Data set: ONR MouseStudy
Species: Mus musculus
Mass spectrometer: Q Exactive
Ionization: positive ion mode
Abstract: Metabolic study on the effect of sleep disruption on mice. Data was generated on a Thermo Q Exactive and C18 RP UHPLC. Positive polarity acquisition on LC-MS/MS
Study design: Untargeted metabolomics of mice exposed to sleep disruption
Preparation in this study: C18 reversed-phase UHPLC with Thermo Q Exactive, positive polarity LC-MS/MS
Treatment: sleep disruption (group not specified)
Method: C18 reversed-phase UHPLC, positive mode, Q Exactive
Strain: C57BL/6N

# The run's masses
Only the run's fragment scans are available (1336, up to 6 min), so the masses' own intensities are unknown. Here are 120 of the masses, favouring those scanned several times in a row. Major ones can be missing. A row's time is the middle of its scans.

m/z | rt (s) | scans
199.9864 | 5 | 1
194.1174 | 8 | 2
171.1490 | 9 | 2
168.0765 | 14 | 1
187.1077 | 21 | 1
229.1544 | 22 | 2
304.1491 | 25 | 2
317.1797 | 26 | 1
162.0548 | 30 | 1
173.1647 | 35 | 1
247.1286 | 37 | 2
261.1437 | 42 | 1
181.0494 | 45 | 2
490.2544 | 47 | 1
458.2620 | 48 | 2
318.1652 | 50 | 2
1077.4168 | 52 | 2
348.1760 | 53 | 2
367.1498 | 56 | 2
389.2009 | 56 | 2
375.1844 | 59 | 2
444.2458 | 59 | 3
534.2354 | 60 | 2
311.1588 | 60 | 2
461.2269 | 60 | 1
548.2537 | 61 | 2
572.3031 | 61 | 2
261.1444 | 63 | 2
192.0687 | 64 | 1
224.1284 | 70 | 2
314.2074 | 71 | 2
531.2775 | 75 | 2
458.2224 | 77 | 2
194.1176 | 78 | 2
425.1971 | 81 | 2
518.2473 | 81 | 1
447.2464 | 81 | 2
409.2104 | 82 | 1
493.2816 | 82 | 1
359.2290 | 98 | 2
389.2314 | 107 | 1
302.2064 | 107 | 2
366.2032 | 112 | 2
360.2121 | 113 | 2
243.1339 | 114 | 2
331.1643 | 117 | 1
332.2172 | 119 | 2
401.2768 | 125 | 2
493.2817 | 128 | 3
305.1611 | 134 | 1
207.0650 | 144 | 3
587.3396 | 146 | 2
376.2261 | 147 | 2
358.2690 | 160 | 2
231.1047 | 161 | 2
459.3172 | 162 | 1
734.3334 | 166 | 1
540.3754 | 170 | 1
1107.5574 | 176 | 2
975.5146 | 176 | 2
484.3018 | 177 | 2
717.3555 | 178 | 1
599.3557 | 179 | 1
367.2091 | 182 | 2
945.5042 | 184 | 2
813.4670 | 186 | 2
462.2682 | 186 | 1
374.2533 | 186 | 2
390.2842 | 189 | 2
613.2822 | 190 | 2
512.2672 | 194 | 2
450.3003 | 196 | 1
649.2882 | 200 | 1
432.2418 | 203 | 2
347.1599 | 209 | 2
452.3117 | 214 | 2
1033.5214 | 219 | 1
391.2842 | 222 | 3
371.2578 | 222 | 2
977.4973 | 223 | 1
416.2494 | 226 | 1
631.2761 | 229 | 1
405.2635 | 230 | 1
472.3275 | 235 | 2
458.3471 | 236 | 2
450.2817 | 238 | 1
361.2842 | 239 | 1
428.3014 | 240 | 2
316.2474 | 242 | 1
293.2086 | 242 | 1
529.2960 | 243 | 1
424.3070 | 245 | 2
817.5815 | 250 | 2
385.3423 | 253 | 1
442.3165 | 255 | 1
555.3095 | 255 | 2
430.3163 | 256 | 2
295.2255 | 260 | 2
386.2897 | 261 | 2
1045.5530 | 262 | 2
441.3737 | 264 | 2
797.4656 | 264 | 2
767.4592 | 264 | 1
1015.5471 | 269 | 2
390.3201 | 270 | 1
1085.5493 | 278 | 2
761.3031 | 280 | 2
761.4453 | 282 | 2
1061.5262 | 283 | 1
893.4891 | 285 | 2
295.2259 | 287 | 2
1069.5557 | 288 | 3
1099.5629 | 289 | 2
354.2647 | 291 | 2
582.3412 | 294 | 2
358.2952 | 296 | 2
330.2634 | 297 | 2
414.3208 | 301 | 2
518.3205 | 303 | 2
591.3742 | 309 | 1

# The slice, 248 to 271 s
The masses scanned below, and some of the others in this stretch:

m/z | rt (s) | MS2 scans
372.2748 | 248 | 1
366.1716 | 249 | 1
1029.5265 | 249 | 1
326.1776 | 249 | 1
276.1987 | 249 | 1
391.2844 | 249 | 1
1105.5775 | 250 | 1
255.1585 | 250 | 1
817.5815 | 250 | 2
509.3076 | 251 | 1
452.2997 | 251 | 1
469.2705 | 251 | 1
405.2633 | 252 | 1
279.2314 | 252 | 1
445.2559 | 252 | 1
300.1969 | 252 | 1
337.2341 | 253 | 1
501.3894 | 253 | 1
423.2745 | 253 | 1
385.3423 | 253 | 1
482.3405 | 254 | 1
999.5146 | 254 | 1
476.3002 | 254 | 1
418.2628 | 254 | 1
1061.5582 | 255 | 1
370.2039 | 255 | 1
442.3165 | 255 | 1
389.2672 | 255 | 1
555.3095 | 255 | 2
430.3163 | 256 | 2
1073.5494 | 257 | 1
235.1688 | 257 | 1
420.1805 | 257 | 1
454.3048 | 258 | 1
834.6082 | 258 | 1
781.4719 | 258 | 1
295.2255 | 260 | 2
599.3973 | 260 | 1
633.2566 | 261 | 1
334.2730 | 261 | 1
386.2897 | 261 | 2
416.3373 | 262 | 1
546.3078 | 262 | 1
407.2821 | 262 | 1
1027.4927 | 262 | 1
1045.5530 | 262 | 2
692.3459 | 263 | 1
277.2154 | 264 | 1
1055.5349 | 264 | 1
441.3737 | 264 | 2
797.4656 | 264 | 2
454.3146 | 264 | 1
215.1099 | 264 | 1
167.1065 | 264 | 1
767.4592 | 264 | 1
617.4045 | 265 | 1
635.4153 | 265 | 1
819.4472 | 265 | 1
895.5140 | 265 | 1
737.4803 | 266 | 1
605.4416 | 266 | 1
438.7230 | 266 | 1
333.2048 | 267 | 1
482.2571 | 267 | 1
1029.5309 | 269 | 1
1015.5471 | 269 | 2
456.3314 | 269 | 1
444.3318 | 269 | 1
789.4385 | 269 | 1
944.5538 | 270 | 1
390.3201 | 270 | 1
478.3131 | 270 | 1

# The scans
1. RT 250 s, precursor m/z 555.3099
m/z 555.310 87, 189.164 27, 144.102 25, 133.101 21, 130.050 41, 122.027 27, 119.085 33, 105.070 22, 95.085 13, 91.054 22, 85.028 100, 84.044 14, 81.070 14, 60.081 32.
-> Tentative formulas, best first: C28H47N2O7S+ 0.23. By mass alone: 144.102 C7H14NO2+, 130.050 C5H8NO3+, 119.085 C9H11+, 85.028 C4H5O2+, 60.081 C3H10N+. Possible markers: 85.028 (the acylcarnitine marker).

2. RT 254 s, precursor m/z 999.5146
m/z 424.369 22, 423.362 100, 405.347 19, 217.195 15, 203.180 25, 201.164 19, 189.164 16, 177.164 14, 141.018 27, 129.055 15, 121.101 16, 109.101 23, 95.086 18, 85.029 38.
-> Composition C50H79O20+; not identified further. Likely class: Prenol lipids.

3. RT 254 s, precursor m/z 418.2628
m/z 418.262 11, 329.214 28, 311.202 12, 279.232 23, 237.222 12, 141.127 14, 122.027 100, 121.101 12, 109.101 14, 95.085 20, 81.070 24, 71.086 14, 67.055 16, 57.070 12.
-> Ion C21H40NO5S+, likely [M+H]+ of C21H39NO5S; structure open.

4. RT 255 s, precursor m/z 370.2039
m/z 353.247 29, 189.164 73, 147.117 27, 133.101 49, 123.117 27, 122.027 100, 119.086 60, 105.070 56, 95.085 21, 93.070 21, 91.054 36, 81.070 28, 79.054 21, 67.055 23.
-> Ion C19H32NO4S+, likely [M+H]+ of C19H31NO4S; structure open.
Structure candidates for C19H31NO4S [M+H]+, most likely first: 14% CCCCCCCC=CC=CC=CC(CC(=O)O)SCC(N)C(=O)O (in silico) | 86% something else

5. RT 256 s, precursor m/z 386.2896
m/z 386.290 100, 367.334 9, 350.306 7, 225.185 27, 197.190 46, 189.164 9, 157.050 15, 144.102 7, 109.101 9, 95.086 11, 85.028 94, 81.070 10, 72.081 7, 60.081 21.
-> [M+H]+ of CAR 14:1;O, C21H39NO5 (rule-based lipid annotation).

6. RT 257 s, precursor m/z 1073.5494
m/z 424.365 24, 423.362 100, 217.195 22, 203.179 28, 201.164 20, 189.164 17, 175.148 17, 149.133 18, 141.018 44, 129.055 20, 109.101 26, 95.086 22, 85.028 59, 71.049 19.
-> [M+H]+ of C53H84O22; a weak lead is CC1OC(OC2C(O)C(OC3CCC4(C)C(CCC5(C)C4CC=C4C6CC(C)(C)CCC6(C(=O)OC6OC(CO)C(O)C(O)C6OC6OCC(O)C(O)C6O)CCC45C)C3(C)C)OC(C(=O)O)C2O)C(O)C(O)C1O or something close to it.

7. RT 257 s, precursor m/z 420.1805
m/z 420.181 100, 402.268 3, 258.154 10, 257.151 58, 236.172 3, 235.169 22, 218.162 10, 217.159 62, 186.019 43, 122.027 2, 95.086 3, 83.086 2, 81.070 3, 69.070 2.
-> Ion C20H31NNaO5S+, likely [M+Na]+ of C20H31NO5S; structure open.

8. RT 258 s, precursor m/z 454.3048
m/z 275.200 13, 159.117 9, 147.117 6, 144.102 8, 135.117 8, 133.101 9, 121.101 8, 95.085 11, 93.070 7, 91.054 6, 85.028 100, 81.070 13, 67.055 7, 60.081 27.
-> Tentative formulas, best first: C27H40N3O3+ 0.12. By mass alone: 133.101 C10H13+, 95.085 C7H11+, 85.028 C4H5O2+, 81.070 C6H9+, 60.081 C3H10N+. Possible markers: 85.028 (the acylcarnitine marker).

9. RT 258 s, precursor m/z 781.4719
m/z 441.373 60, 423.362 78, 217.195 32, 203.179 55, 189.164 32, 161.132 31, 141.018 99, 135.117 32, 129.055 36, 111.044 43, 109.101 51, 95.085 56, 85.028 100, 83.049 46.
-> Ion C42H69O13+, likely [M+H]+ of C42H68O13; structure open.

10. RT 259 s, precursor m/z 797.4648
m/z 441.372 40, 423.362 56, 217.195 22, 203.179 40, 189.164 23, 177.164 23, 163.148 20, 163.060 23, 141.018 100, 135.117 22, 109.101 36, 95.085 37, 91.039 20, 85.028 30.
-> [M+H]+ of C42H68O14; a weak lead is Soyasaponin III, CC1(C)CC(O)C2(C)CCC3(C)C(=CCC4C5(C)CCC(OC6OC(C(=O)O)C(O)C(O)C6OC6OC(CO)C(O)C(O)C6O)C(C)(CO)C5CCC43C)C2C1 or something close to it.
Structure candidates for C42H68O14 [M+H]+, most likely first: 29% Soyasaponin III, CC1(C)CC(O)C2(C)CCC3(C)C(=CCC4C5(C)CCC(OC6OC(C(=O)O)C(O)C(O)C6OC6OC(CO)C(O)C(O)C6O)C(C)(CO)C5CCC43C)C2C1 | 71% something else

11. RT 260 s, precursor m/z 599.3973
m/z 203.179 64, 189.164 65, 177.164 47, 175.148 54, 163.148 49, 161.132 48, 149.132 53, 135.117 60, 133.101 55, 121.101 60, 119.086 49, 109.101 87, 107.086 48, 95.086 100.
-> [M+H-2H2O]+ of C36H58O9; a weak lead is soyasapogenol B 3-O-beta-glucuronide, CC1(C)CC(O)C2(C)CCC3(C)C(=CCC4C5(C)CCC(OC6OC(C(=O)O)C(O)C(O)C6O)C(C)(CO)C5CCC43C)C2C1 or something close to it.
Structure candidates for C36H58O9 [M+H-2H2O]+, most likely first: 24% soyasapogenol B 3-O-beta-glucuronide, CC1(C)CC(O)C2(C)CCC3(C)C(=CCC4C5(C)CCC(OC6OC(C(=O)O)C(O)C(O)C6O)C(C)(CO)C5CCC43C)C2C1 | 76% something else

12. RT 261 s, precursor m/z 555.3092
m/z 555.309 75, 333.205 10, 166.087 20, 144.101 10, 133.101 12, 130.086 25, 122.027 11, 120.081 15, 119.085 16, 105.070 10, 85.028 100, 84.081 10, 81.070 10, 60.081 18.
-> Tentative formulas, best first: C28H47N2O7S+ 0.27. By mass alone: 130.086 C6H12NO2+, 120.081 C8H10N+, 119.085 C9H11+, 85.028 C4H5O2+, 60.081 C3H10N+. Possible markers: 85.028 (the acylcarnitine marker).

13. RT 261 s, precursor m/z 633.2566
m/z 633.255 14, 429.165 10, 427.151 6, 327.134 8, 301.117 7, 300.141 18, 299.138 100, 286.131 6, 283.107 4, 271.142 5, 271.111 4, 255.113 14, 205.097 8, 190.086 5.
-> Tentative composition C33H37N4O9+.

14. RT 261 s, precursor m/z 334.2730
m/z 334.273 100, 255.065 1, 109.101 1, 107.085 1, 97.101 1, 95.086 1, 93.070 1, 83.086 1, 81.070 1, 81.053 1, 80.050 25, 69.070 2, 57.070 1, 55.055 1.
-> Likely 16-pyridin-1-ium-1-ylhexadecanoic acid, O=C(O)CCCCCCCCCCCCCCC[n+]1ccccc1 or a close isomer (C21H36NO2, [M]+).

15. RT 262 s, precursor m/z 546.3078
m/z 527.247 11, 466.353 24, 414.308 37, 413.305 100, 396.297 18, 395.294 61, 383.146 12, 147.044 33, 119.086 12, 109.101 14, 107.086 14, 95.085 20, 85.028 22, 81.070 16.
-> Tentative composition C27H48NO8S+. A better scan would help confirm this.

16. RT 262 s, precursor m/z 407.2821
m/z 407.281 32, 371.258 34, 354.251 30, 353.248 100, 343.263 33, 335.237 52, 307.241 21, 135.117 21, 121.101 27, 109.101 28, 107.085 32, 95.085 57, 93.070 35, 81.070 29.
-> By mass alone: 109.101 C8H13+, 107.085 C8H11+, 95.085 C7H11+, 93.070 C7H9+, 81.070 C6H9+.

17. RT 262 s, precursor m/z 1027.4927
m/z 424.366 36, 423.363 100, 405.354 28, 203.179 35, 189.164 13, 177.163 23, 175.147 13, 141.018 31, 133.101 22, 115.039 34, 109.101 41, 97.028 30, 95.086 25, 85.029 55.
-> By mass alone: 115.039 C5H7O3+, 109.101 C8H13+, 97.028 C5H5O2+, 95.086 C7H11+, 85.029 C4H5O2+.

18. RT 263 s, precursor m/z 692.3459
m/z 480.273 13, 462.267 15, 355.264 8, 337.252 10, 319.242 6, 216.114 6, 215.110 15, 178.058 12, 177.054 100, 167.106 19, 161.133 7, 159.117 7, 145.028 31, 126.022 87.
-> Ion C36H54NO10S+, likely [M+H]+ of C36H53NO10S; structure open. Likely class: Steroids and steroid derivatives.

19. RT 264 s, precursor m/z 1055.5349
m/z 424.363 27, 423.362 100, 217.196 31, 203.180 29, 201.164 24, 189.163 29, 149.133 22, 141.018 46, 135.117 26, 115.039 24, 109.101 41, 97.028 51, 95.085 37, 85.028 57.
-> Tentative composition C53H83O21+.

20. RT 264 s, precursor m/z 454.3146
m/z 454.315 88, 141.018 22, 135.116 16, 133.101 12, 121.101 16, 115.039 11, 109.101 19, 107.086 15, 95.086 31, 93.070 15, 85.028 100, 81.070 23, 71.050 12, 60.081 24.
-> CAR 18:3;O2, C25H43NO6, [M+H]+; acylcarnitine by its class-specific fragments.

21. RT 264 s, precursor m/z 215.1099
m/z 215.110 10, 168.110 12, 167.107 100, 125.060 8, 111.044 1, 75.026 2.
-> Tentative formulas, best first: C11H19O2S+ 0.61. Neutral losses: CH4S to 167.107. By mass alone: 125.060 C7H9O2+.

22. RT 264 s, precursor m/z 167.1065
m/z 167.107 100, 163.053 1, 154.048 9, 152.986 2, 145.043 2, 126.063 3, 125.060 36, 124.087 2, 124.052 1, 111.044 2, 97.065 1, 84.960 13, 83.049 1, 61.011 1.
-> Ion C10H15O2+, likely [M+H]+ of C10H14O2; structure open.
Structure candidates for C10H14O2 [M+H]+, most likely first: 19% 2-methoxy-4-prop-2-enylcyclohexa-1,3-dien-1-ol, C=CCC1=CC(OC)=C(O)CC1 | 5% Thymohydroquinone, Cc1cc(O)c(C(C)C)cc1O | 3% 2,3-bis(prop-2-enoxy)buta-1,3-diene, C=CCOC(=C)C(=C)OCC=C | 73% something else

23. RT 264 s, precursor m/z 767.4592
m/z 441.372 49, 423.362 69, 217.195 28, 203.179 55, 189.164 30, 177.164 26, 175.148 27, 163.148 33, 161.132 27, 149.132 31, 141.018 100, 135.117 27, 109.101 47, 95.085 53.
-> Likely Soyasaponin IV, CC1(C)CC(O)C2(C)CCC3(C)C(=CCC4C5(C)CCC(OC6OC(C(=O)O)C(O)C(O)C6OC6OCC(O)C(O)C6O)C(C)(CO)C5CCC43C)C2C1 or a close isomer (C41H66O13, [M+H]+). Likely class: Prenol lipids.
Structure candidates for C41H66O13 [M+H]+, most likely first: 18% Soyasaponin IV, CC1(C)CC(O)C2(C)CCC3(C)C(=CCC4C5(C)CCC(OC6OC(C(=O)O)C(O)C(O)C6OC6OCC(O)C(O)C6O)C(C)(CO)C5CCC43C)C2C1 | 82% something else

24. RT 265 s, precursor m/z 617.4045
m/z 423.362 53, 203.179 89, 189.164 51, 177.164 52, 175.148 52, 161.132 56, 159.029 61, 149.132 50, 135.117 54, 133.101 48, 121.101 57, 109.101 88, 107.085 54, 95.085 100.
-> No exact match. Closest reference: a known compound, CC(=O)OCC1(C)C(OC(C)=O)CCC2(C)CC3CCC4C(=CC(=O)C5C(C)(C)C(OC(C)=O)CCC45C)CC3(C)CC21 ([M+H]+ 599.3942), shifted by +18.0106 (+H2O). (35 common, 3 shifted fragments) Ion formula C36H57O8+. Reads as water added: a hydrated form, or a less dehydrated ion of the same compound.

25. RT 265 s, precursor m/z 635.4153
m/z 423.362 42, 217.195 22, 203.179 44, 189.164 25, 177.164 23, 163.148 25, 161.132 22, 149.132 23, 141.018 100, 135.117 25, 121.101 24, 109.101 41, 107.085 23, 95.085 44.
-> Ion C36H59O9+, likely [M+H]+ of C36H58O9; structure open.
Structure candidates for C36H58O9 [M+H]+, most likely first: 17% soyasapogenol B 3-O-beta-glucuronide, CC1(C)CC(O)C2(C)CCC3(C)C(=CCC4C5(C)CCC(OC6OC(C(=O)O)C(O)C(O)C6O)C(C)(CO)C5CCC43C)C2C1 | 83% something else

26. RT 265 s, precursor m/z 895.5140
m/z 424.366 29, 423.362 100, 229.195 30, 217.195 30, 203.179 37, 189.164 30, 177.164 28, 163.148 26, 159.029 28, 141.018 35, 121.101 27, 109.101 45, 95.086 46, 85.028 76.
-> By mass alone: 163.148 C12H19+, 121.101 C9H13+, 109.101 C8H13+, 95.086 C7H11+, 85.028 C4H5O2+.

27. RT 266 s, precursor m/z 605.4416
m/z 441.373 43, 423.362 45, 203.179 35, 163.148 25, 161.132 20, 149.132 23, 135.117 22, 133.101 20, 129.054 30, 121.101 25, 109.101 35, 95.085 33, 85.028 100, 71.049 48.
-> Ion C36H61O7+, likely [M+H]+ of C36H60O7; structure open.

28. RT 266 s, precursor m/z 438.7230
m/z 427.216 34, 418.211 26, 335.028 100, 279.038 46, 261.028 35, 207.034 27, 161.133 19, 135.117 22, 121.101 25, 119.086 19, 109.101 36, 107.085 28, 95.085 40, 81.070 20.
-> By mass alone: 135.117 C10H15+, 121.101 C9H13+, 109.101 C8H13+, 107.085 C8H11+, 95.085 C7H11+.

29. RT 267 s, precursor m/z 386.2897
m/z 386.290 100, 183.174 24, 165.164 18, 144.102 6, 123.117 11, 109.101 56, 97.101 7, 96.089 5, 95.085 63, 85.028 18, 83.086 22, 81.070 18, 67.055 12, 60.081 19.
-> Ion C21H40NO5+, likely [M+H]+ of C21H39NO5; structure open.

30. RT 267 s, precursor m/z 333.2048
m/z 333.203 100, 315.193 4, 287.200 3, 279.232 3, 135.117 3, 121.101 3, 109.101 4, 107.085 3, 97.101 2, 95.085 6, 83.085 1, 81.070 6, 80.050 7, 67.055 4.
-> Neutral losses: CH2O2 to 287.200. By mass alone: 109.101 C8H13+, 95.085 C7H11+, 81.070 C6H9+, 80.050 C5H6N+, 67.055 C5H7+.

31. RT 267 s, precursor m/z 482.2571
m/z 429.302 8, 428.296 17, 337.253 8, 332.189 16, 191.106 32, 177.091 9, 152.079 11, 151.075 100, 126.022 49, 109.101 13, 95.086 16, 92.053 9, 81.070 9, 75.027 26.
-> Ion C25H40NO6S+, likely [M+H]+ of C25H39NO6S; structure open.
Structure candidates for C25H39NO6S [M+H]+, most likely first: 15% CC(=CCCC1(C)CCc2cc(O)c(C)c(C)c2O1)CCCC(C)C(=O)NCCS(=O)(=O)O (in silico) | 85% something else

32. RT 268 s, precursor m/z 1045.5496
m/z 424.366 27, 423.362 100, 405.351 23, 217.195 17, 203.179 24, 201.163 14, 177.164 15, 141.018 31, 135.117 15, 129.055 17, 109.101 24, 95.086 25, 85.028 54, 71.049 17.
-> Composition C52H85O21+; not identified further.

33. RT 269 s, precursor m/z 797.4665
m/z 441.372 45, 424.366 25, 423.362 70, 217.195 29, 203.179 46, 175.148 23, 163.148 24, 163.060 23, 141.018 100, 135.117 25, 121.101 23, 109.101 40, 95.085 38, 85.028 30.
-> [M+H]+ of C42H68O14; a weak lead is Soyasaponin III, CC1(C)CC(O)C2(C)CCC3(C)C(=CCC4C5(C)CCC(OC6OC(C(=O)O)C(O)C(O)C6OC6OC(CO)C(O)C(O)C6O)C(C)(CO)C5CCC43C)C2C1 or something close to it.
Structure candidates for C42H68O14 [M+H]+, most likely first: 29% Soyasaponin III, CC1(C)CC(O)C2(C)CCC3(C)C(=CCC4C5(C)CCC(OC6OC(C(=O)O)C(O)C(O)C6OC6OC(CO)C(O)C(O)C6O)C(C)(CO)C5CCC43C)C2C1 | 71% something else

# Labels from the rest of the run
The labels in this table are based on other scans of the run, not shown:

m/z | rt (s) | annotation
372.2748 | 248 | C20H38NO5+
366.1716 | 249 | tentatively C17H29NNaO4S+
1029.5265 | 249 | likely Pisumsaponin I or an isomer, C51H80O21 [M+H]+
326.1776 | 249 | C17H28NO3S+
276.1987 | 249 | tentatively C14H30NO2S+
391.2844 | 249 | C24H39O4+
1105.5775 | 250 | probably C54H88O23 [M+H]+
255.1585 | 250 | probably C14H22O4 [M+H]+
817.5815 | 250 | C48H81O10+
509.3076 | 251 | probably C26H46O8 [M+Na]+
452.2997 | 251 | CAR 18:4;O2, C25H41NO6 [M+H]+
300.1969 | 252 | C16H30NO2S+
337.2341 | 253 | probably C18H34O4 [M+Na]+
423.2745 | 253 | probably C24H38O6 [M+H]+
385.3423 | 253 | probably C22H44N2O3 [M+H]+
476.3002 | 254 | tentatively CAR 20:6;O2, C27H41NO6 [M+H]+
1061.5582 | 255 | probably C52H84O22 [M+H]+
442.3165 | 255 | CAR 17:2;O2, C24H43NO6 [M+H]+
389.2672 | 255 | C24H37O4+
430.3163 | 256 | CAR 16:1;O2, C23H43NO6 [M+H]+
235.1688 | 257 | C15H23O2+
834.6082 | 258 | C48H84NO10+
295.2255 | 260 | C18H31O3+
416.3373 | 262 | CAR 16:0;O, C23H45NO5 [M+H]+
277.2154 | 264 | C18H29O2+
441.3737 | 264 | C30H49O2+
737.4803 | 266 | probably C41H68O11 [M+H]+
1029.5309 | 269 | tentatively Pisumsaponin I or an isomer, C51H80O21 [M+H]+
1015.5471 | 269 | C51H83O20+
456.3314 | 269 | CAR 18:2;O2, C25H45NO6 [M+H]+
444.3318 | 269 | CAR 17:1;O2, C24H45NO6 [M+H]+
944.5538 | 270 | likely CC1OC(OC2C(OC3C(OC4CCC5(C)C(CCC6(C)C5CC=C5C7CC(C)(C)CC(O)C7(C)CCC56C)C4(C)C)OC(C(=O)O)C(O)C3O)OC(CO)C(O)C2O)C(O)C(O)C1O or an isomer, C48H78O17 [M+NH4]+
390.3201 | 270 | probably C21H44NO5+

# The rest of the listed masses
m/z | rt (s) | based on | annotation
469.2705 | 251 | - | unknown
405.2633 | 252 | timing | probably [M+H-H2O]+ of the molecule that gives 423.2745 (C24H38O6)
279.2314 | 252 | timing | probably [M+H-2H2O]+ of the molecule that gives 337.2341 (C18H34O4)
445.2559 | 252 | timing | probably [M+Na]+ of the molecule that gives 423.2745 (C24H38O6)
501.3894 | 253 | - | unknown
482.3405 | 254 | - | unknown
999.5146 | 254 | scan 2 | C50H79O20+
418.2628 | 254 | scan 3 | probably C21H39NO5S [M+H]+
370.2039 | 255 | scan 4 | probably C19H31NO4S [M+H]+
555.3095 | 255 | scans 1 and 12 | unknown
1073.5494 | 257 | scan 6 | tentatively CC1OC(OC2C(O)C(OC3CCC4(C)C(CCC5(C)C4CC=C4C6CC(C)(C)CCC6(C(=O)OC6OC(CO)C(O)C(O)C6OC6OCC(O)C(O)C6O)CCC45C)C3(C)C)OC(C(=O)O)C2O)C(O)C(O)C1O or an isomer, C53H84O22 [M+H]+
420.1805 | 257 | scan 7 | probably C20H31NO5S [M+Na]+
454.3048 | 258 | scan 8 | unknown
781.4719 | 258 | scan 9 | probably C42H68O13 [M+H]+
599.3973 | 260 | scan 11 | tentatively soyasapogenol B 3-O-beta-glucuronide or an isomer, C36H58O9 [M+H-2H2O]+
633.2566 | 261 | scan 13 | tentatively C33H37N4O9+
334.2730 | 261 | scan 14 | likely 16-pyridin-1-ium-1-ylhexadecanoic acid or an isomer, C21H36NO2 [M]+
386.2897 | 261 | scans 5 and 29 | CAR 14:1;O, C21H39NO5 [M+H]+
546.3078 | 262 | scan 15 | tentatively C27H48NO8S+
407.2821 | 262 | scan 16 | unknown
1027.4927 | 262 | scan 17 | unknown
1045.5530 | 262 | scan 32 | C52H85O21+
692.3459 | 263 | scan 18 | probably C36H53NO10S [M+H]+
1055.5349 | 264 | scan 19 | tentatively C53H83O21+
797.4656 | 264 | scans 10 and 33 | tentatively Soyasaponin III or an isomer, C42H68O14 [M+H]+
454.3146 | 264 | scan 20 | CAR 18:3;O2, C25H43NO6 [M+H]+
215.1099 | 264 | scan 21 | unknown
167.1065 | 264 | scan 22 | probably C10H14O2 [M+H]+
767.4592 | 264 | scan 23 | likely Soyasaponin IV or an isomer, C41H66O13 [M+H]+
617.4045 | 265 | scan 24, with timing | probably [M+H-H2O]+ of the molecule that gives 635.4153 (C36H58O9)
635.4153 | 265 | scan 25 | probably C36H58O9 [M+H]+
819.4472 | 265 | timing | probably [M+Na]+ of the molecule that gives 797.4656 (tentatively Soyasaponin III or an isomer)
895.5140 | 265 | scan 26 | unknown
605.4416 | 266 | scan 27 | probably C36H60O7 [M+H]+
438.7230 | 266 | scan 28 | unknown
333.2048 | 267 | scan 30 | unknown
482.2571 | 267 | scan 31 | probably C25H39NO6S [M+H]+
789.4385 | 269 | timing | probably [M+Na]+ of the molecule that gives 767.4592 (likely Soyasaponin IV or an isomer)
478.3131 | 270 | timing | probably [M+Na]+ of the molecule that gives 456.3314 (CAR 18:2;O2)

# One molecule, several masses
- At 253 s, 2 masses probably come from one molecule, C18H34O4: 337.2341 [M+Na]+ and 279.2314 [M+H-2H2O]+.
- At 253 s, 3 masses probably come from one molecule, C24H38O6: 423.2745 [M+H]+, 445.2559 [M+Na]+ and 405.2633 [M+H-H2O]+.
- At 264 s, 2 masses probably come from one molecule, tentatively Soyasaponin III or an isomer (C42H68O14): 797.4656 [M+H]+ and 819.4472 [M+Na]+.
- At 264 s, 2 masses probably come from one molecule, likely Soyasaponin IV or an isomer (C41H66O13): 767.4592 [M+H]+ and 789.4385 [M+Na]+.
- At 265 s, 2 masses probably come from one molecule, C36H58O9: 635.4153 [M+H]+ and 617.4045 [M+H-H2O]+.
- At 269 s, 2 masses probably come from one molecule, CAR 18:2;O2 (C25H45NO6): 456.3314 [M+H]+ and 478.3131 [M+Na]+.